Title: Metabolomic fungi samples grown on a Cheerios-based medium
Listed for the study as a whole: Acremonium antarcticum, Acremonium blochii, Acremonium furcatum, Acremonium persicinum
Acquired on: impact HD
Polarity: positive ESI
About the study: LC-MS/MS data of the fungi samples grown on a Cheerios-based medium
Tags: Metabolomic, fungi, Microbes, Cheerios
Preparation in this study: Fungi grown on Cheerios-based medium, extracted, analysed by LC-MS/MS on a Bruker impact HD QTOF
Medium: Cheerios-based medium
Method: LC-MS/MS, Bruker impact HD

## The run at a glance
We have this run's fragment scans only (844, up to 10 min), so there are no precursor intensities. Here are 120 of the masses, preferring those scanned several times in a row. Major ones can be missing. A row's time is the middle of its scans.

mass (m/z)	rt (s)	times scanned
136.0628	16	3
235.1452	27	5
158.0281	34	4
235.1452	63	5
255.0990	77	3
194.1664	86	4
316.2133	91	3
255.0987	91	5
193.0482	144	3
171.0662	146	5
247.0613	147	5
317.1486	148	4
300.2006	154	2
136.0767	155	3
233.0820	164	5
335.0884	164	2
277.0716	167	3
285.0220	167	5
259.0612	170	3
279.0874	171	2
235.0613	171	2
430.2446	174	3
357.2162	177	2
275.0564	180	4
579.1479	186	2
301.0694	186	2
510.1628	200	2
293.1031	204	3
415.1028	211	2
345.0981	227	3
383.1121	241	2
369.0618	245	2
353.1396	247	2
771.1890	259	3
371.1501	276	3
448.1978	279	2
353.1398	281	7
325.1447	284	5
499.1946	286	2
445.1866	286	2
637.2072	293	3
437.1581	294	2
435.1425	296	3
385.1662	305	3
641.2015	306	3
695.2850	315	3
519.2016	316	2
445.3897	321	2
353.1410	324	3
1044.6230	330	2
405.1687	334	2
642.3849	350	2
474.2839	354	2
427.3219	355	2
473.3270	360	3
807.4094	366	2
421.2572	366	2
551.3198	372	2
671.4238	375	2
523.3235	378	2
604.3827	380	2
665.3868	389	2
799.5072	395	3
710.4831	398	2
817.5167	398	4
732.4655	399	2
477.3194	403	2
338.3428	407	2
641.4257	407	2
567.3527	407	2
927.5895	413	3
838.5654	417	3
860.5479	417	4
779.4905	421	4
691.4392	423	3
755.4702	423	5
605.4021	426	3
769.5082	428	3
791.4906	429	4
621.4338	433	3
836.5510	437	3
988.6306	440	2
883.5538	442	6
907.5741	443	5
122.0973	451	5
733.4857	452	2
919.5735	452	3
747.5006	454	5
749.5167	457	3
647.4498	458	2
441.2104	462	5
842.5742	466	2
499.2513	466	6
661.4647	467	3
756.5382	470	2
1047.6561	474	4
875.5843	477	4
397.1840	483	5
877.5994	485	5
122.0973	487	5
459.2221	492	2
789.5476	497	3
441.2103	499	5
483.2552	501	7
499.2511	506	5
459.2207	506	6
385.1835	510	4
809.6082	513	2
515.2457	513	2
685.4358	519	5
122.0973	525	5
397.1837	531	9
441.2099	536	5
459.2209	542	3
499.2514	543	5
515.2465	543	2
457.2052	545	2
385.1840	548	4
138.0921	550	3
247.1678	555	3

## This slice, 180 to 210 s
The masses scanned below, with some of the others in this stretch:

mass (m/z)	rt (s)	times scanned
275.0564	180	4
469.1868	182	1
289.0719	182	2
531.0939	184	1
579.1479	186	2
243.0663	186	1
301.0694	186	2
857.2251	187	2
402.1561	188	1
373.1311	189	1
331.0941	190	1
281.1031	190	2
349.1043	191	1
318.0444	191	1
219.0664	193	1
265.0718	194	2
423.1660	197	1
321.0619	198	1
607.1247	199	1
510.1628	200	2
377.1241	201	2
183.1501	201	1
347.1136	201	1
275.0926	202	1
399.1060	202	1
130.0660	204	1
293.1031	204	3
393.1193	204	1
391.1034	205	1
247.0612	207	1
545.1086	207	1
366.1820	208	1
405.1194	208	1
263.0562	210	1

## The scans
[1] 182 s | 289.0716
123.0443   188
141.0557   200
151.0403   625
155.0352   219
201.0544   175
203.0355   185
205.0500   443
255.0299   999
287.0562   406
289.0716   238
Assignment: Ion formula C15H13O6+; adduct and structure open.
Peak assignments:
- 141.0557 C7H9O3+
- 151.0403 C8H7O3+
- 155.0352 C7H7O4+
- 201.0544 C12H9O3+
- 203.0355 C11H7O4+
- 205.0500 C11H9O4+
- 289.0716 C15H13O6+ (precursor)

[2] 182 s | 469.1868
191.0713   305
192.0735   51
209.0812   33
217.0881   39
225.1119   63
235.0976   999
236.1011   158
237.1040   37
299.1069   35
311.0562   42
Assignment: Ion formula C26H29O8+; adduct and structure open.
Peak assignments:
- 191.0713 C11H11O3+
- 225.1119 C12H17O4+
- 235.0976 C13H15O4+
- 311.0562 C17H11O6+

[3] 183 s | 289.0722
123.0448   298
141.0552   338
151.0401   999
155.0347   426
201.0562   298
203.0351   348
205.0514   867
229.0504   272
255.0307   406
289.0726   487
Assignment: Ion C15H13O6+, likely [M+H]+ of C15H12O6; structure open.
Peak assignments:
- 141.0552 C7H9O3+
- 151.0401 C8H7O3+
- 155.0347 C7H7O4+
- 201.0562 C12H9O3+
- 203.0351 C11H7O4+
- 205.0514 C11H9O4+
- 229.0504 C13H9O4+
- 289.0726 C15H13O6+ (precursor)

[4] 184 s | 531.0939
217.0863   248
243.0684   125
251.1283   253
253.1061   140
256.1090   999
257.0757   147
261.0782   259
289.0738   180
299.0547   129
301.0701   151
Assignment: Ranked ion formulas (unconfirmed): C20H23N2O13S+ 0.22.

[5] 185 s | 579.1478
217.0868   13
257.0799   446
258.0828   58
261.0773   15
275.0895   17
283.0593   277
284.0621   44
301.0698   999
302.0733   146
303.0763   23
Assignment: Ion formula C28H28NaO12+; adduct and structure open.

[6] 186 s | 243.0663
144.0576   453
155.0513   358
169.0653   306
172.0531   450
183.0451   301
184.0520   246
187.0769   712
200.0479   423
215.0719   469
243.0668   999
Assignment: Ion formula C14H11O4+; adduct and structure open.
Peak assignments:
- 155.0513 C11H7O+
- 169.0653 C12H9O+
- 183.0451 C12H7O2+
- 187.0769 C12H11O2+
- 215.0719 C13H11O3+
- 243.0668 C14H11O4+ (precursor)

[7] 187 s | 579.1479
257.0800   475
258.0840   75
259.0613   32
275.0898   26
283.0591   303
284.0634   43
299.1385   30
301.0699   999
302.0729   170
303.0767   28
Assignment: Ion formula C28H28NaO12+; adduct and structure open.

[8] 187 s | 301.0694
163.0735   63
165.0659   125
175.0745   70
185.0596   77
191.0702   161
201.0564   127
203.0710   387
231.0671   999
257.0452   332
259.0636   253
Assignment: Ion C14H14NaO6+, likely [M+Na]+ of C14H14O6; structure open. Another ion of the same compound would help confirm this.
Peak assignments:
- 201.0564 C12H9O3+
- 259.0636 C14H11O5+

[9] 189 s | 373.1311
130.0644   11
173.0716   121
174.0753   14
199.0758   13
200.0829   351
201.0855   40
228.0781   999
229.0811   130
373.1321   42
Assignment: Tentatively Alantrypinone, CC12NC(=O)C(CC13C(=O)Nc1ccccc13)n1c2nc2ccccc2c1=O (C21H16N4O3, [M+H]+). Class: Pyridopyrimidines.
Structure candidates for C21H16N4O3 [M+H]+, most likely first:
- Alantrypinone, CC12NC(=O)C(CC13C(=O)Nc1ccccc13)n1c2nc2ccccc2c1=O: 0.60
- other: 0.40
Peak assignments:
- 173.0716 C10H9N2O+
- 200.0829 C11H10N3O+
- 228.0781 C12H10N3O2+
- 373.1321 C21H17N4O3+ (precursor)

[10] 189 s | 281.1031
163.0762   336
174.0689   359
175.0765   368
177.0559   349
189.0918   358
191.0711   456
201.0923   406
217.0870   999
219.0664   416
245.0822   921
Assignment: Ion C14H17O6+, likely [M+H]+ of C14H16O6; structure open.
Peak assignments:
- 163.0762 C10H11O2+
- 175.0765 C11H11O2+
- 177.0559 C10H9O3+
- 189.0918 C12H13O2+
- 191.0711 C11H11O3+
- 201.0923 C13H13O2+
- 217.0870 C13H13O3+
- 219.0664 C12H11O4+
- 245.0822 C14H13O4+

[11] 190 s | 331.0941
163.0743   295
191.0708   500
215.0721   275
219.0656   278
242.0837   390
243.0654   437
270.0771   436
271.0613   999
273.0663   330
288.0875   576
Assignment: Losses from the precursor: HNCO to 288.0875. Ranked ion formulas (unconfirmed): C16H15N2O6+ 0.86. Top candidate: [M+H]+ of C16H14N2O6. Assuming C16H15N2O6+: peaks explained: 288.0875 C15H14NO5+, 271.0613 C15H11O5+, 270.0771 C15H12NO4+, 242.0837 C14H12NO3+, 219.0656 C12H11O4+, 215.0721 C13H11O3+, 191.0708 C11H11O3+.

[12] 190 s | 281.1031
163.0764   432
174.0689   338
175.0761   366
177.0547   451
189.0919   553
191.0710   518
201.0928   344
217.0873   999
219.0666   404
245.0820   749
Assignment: Ion C14H17O6+, likely [M+H]+ of C14H16O6; structure open.
Peak assignments:
- 163.0764 C10H11O2+
- 175.0761 C11H11O2+
- 177.0547 C10H9O3+
- 189.0919 C12H13O2+
- 191.0710 C11H11O3+
- 201.0928 C13H13O2+
- 217.0873 C13H13O3+
- 219.0666 C12H11O4+
- 245.0820 C14H13O4+

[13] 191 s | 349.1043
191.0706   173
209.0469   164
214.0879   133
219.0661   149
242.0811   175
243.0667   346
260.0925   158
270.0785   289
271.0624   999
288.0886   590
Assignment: Ion formula probably C19H18NaO5+. Another ion of the same compound would help confirm this.
Peak assignments:
- 209.0469 C10H9O5+

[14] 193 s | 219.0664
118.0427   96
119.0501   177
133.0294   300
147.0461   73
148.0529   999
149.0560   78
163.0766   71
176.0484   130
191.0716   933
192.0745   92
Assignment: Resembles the [M+H-H2O]+ spectrum of 3,4-Dimethoxycinnamic acid (COc1ccc(C=CC(=O)O)cc1OC, m/z 191.0703); the precursor differs by +CO. That gives C12H11O4+. The link is tentative.
Peak assignments:
- 119.0501 C8H7O+
- 133.0294 C8H5O2+
- 147.0461 C9H7O2+
- 163.0766 C10H11O2+
- 191.0716 C11H11O3+

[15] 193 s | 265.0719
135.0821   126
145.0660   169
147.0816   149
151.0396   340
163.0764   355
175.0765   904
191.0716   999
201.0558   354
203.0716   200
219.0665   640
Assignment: Ion C13H13O6+, likely [M+H]+ of C13H12O6; structure open.
Structure candidates for C13H12O6 [M+H]+, most likely first:
- COc1cc(O)c2c(c1)C1OC(=O)CC1(C)OC2=O: 0.26
- other: 0.74
Peak assignments:
- 135.0821 C9H11O+
- 145.0660 C10H9O+
- 147.0816 C10H11O+
- 151.0396 C8H7O3+
- 163.0764 C10H11O2+
- 175.0765 C11H11O2+
- 191.0716 C11H11O3+
- 201.0558 C12H9O3+
- 203.0716 C12H11O3+
- 219.0665 C12H11O4+

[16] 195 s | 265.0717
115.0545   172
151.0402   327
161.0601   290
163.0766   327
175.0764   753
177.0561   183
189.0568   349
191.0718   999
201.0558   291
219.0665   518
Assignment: Formula only (level 4): C13H12O6, [M+H]+.
Peak assignments:
- 115.0545 C9H7+
- 151.0402 C8H7O3+
- 161.0601 C10H9O2+
- 163.0766 C10H11O2+
- 175.0764 C11H11O2+
- 177.0561 C10H9O3+
- 189.0568 C11H9O3+
- 191.0718 C11H11O3+
- 201.0558 C12H9O3+
- 219.0665 C12H11O4+

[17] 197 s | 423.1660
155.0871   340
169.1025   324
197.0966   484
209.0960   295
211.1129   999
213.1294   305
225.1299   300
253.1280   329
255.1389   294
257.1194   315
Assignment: Ion C21H27O9+, likely [M+H]+ of C21H26O9; structure open.
Peak assignments:
- 155.0871 C12H11+
- 169.1025 C13H13+
- 197.0966 C14H13O+
- 209.0960 C15H13O+
- 211.1129 C15H15O+
- 213.1294 C15H17O+
- 225.1299 C16H17O+
- 253.1280 C10H21O7+
- 255.1389 C17H19O2+
- 257.1194 C16H17O3+

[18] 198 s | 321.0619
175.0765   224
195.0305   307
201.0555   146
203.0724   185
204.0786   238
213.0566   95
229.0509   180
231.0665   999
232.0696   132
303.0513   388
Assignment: [M+H]+ of C15H12O8; a weak lead is alternarian acid, COc1cc(O)c(C(=O)O)c(-c2c(C)cc(C(=O)O)oc2=O)c1 or something close to it.
Peak assignments:
- 175.0765 C11H11O2+
- 195.0305 C9H7O5+
- 201.0555 C12H9O3+
- 203.0724 C12H11O3+
- 213.0566 C13H9O3+
- 229.0509 C13H9O4+
- 231.0665 C13H11O4+
- 303.0513 C15H11O7+

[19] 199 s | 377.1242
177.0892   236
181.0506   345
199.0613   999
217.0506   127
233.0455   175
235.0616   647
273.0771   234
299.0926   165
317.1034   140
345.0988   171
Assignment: Ion C19H21O8+, likely [M+H]+ of C19H20O8; structure open.
Peak assignments:
- 181.0506 C9H9O4+
- 199.0613 C9H11O5+
- 217.0506 C12H9O4+
- 233.0455 C12H9O5+
- 235.0616 C12H11O5+
- 273.0771 C15H13O5+
- 299.0926 C17H15O5+
- 317.1034 C17H17O6+
- 345.0988 C18H17O7+

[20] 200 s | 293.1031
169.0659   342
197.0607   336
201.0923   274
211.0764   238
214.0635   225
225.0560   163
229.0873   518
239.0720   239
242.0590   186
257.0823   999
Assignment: Ion C15H17O6+, likely [M+H]+ of C15H16O6; structure open.
Structure candidates for C15H16O6 [M+H]+, most likely first:
- Altenuene, COc1cc(O)c2c(c1)C1=CC(O)C(O)CC1(C)OC2=O: 0.12
- other: 0.88
Peak assignments:
- 169.0659 C12H9O+
- 197.0607 C13H9O2+
- 201.0923 C13H13O2+
- 211.0764 C14H11O2+
- 225.0560 C14H9O3+
- 229.0873 C14H13O3+
- 239.0720 C15H11O3+
- 257.0823 C15H13O4+

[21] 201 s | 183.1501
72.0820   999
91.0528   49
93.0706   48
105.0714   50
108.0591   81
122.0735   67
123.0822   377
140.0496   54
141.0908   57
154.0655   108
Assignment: Ion formula C10H19N2O+; adduct and structure open.
Peak assignments:
- 72.0820 C4H10N+
- 93.0706 C7H9+
- 105.0714 C8H9+
- 123.0822 C8H11O+

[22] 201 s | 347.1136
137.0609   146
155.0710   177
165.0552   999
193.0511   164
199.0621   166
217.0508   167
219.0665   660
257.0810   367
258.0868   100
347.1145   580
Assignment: Ion C18H19O7+, likely [M+H]+ of C18H18O7; structure open.
Peak assignments:
- 137.0609 C8H9O2+
- 155.0710 C8H11O3+
- 165.0552 C9H9O3+
- 193.0511 C10H9O4+
- 199.0621 C9H11O5+
- 217.0508 C12H9O4+
- 219.0665 C12H11O4+
- 257.0810 C15H13O4+
- 347.1145 C18H19O7+ (precursor)

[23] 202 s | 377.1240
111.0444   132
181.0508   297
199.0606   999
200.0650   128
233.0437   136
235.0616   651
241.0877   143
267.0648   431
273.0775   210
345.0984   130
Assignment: Ion C19H21O8+, likely [M+H]+ of C19H20O8; structure open.
Peak assignments:
- 111.0444 C6H7O2+
- 181.0508 C9H9O4+
- 199.0606 C9H11O5+
- 233.0437 C12H9O5+
- 235.0616 C12H11O5+
- 241.0877 C15H13O3+
- 267.0648 C16H11O4+
- 273.0775 C15H13O5+
- 345.0984 C18H17O7+

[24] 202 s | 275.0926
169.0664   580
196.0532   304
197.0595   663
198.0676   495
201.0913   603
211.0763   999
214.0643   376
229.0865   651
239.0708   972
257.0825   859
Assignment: Appears at about the same time as scan 20, and together they fit one molecule, C15H16O6, as [M+H]+ there and [M+H-H2O]+ here. The ion is then C15H15O5+.
Peak assignments:
- 169.0664 C12H9O+
- 197.0595 C13H9O2+
- 201.0913 C13H13O2+
- 211.0763 C14H11O2+
- 229.0865 C14H13O3+
- 239.0708 C15H11O3+
- 257.0825 C15H13O4+

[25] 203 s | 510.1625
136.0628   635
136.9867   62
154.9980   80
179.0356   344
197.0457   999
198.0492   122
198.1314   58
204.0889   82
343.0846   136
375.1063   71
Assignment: Ranked ion formulas (unconfirmed): C23H28NO12+ 0.55; C16H33NO15P+ 0.18. Top candidate: [M+NH4]+ of C23H24O12. Assuming C23H28NO12+: fragment formulas: 375.1063 C19H19O8+, 343.0846 C18H15O7+, 204.0889 C8H14NO5+, 198.1314 C14H16N+, 197.0457 C9H9O5+, 179.0356 C9H7O4+.

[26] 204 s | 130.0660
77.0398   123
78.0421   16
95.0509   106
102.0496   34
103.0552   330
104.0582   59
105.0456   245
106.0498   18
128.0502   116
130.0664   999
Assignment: [M+H]+ of Quinoline (C9H7N); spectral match. c1cccc2cccnc12 Ambiguous: Isoquinoline (c1ccc2cnccc2c1) fits too. Compound class: Organoheterocyclic compounds > Quinolines and derivatives.
Peak assignments:
- 77.0398 C6H5+
- 103.0552 C8H7+
- 130.0664 C9H8N+ (precursor)

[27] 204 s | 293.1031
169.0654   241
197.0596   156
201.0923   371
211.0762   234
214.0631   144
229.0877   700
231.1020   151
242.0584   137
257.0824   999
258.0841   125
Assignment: Ion C15H17O6+, likely [M+H]+ of C15H16O6; structure open.
Structure candidates for C15H16O6 [M+H]+, most likely first:
- Altenuene, COc1cc(O)c2c(c1)C1=CC(O)C(O)CC1(C)OC2=O: 0.12
- other: 0.88
Peak assignments:
- 169.0654 C12H9O+
- 197.0596 C13H9O2+
- 201.0923 C13H13O2+
- 211.0762 C14H11O2+
- 229.0877 C14H13O3+
- 231.1020 C14H15O3+
- 257.0824 C15H13O4+

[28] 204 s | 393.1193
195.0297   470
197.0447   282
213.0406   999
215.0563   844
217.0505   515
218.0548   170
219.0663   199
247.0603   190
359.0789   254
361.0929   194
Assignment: Ion formula probably C19H21O9+.
Peak assignments:
- 195.0297 C9H7O5+
- 197.0447 C9H9O5+
- 213.0406 C9H9O6+
- 215.0563 C9H11O6+
- 217.0505 C12H9O4+
- 219.0663 C12H11O4+
- 247.0603 C13H11O5+
- 359.0789 C18H15O8+
- 361.0929 C18H17O8+

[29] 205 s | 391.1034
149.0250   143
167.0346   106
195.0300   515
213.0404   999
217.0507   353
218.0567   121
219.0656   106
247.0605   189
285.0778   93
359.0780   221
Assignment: Ion C19H19O9+, likely [M+H]+ of C19H18O9; structure open.
Peak assignments:
- 149.0250 C8H5O3+
- 167.0346 C8H7O4+
- 195.0300 C9H7O5+
- 213.0404 C9H9O6+
- 217.0507 C12H9O4+
- 219.0656 C12H11O4+
- 247.0605 C13H11O5+
- 285.0778 C16H13O5+
- 359.0780 C18H15O8+

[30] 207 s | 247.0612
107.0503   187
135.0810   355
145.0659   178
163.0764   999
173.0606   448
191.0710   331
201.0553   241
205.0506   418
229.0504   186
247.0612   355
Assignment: Ion formula C13H11O5+; adduct and structure open.
Peak assignments:
- 107.0503 C7H7O+
- 145.0659 C10H9O+
- 163.0764 C10H11O2+
- 173.0606 C11H9O2+
- 191.0710 C11H11O3+
- 201.0553 C12H9O3+
- 205.0506 C11H9O4+
- 229.0504 C13H9O4+
- 247.0612 C13H11O5+ (precursor)

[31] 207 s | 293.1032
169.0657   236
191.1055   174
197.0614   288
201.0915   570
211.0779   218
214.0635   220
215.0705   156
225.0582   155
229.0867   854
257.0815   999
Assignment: Ion C15H17O6+, likely [M+H]+ of C15H16O6; structure open.
Structure candidates for C15H16O6 [M+H]+, most likely first:
- Altenuene, COc1cc(O)c2c(c1)C1=CC(O)C(O)CC1(C)OC2=O: 0.12
- other: 0.88
Peak assignments:
- 169.0657 C12H9O+
- 197.0614 C13H9O2+
- 201.0915 C13H13O2+
- 211.0779 C14H11O2+
- 215.0705 C13H11O3+
- 225.0582 C14H9O3+
- 229.0867 C14H13O3+
- 257.0815 C15H13O4+

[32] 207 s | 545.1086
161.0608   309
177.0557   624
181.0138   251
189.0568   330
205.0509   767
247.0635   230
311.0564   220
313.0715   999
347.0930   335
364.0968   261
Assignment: Ranked ion formulas (unconfirmed): C29H21O11+ 0.69; C24H21N2O13+ 0.12. Top candidate: [M+H]+ of C29H20O11. Assuming C29H21O11+: fragment formulas: 347.0930 C21H15O5+, 313.0715 C17H13O6+, 311.0564 C17H11O6+, 247.0635 C13H11O5+, 205.0509 C11H9O4+, 189.0568 C11H9O3+, 181.0138 C8H5O5+, 177.0557 C10H9O3+, 161.0608 C10H9O2+.

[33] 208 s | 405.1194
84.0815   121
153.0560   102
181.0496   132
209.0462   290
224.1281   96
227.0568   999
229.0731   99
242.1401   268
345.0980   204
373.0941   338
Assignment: Losses from the precursor: CH4O to 373.0941, C2H4O2 to 345.0980. By mass alone: 84.0815 C5H10N+.

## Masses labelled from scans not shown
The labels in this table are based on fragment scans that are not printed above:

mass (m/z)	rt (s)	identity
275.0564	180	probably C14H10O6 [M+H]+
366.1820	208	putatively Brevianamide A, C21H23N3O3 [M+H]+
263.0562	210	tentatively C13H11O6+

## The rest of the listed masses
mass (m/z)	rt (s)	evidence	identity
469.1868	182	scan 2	C26H29O8+
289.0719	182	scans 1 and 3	probably C15H12O6 [M+H]+
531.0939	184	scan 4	no label
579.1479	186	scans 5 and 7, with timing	probably [2M+Na]+ of the molecule that gives 301.0694 (C14H14O6)
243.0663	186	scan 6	C14H11O4+
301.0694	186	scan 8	probably C14H14O6 [M+Na]+
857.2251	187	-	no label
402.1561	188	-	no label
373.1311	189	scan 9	tentatively Alantrypinone, C21H16N4O3 [M+H]+
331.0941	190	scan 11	no label
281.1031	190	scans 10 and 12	probably C14H16O6 [M+H]+
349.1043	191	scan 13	tentatively C19H18NaO5+
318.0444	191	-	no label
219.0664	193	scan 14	C12H11O4+
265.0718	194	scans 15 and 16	probably C13H12O6 [M+H]+
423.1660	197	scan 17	probably C21H26O9 [M+H]+
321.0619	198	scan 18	tentatively alternarian acid or an isomer, C15H12O8 [M+H]+
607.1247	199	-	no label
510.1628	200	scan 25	no label
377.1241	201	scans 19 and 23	probably C19H20O8 [M+H]+
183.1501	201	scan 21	C10H19N2O+
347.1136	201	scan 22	probably C18H18O7 [M+H]+
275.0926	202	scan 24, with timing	probably [M+H-H2O]+ of the molecule that gives 293.1031 (C15H16O6)
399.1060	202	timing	probably [M+Na]+ of the molecule that gives 377.1241 (C19H20O8)
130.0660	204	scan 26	putatively Quinoline or an isomer, C9H7N [M+H]+
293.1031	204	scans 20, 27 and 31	probably C15H16O6 [M+H]+
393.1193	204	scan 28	tentatively C19H21O9+
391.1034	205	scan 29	probably C19H18O9 [M+H]+
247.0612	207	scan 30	C13H11O5+
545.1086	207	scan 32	no label
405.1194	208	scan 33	no label

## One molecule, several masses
- At 186 s, 2 masses probably come from one molecule, C14H14O6: 301.0694 [M+Na]+ and 579.1479 [2M+Na]+.
- At 201 s, 2 masses probably come from one molecule, C19H20O8: 377.1241 [M+H]+ and 399.1060 [M+Na]+.
- At 204 s, 2 masses probably come from one molecule, C15H16O6: 293.1031 [M+H]+ and 275.0926 [M+H-H2O]+.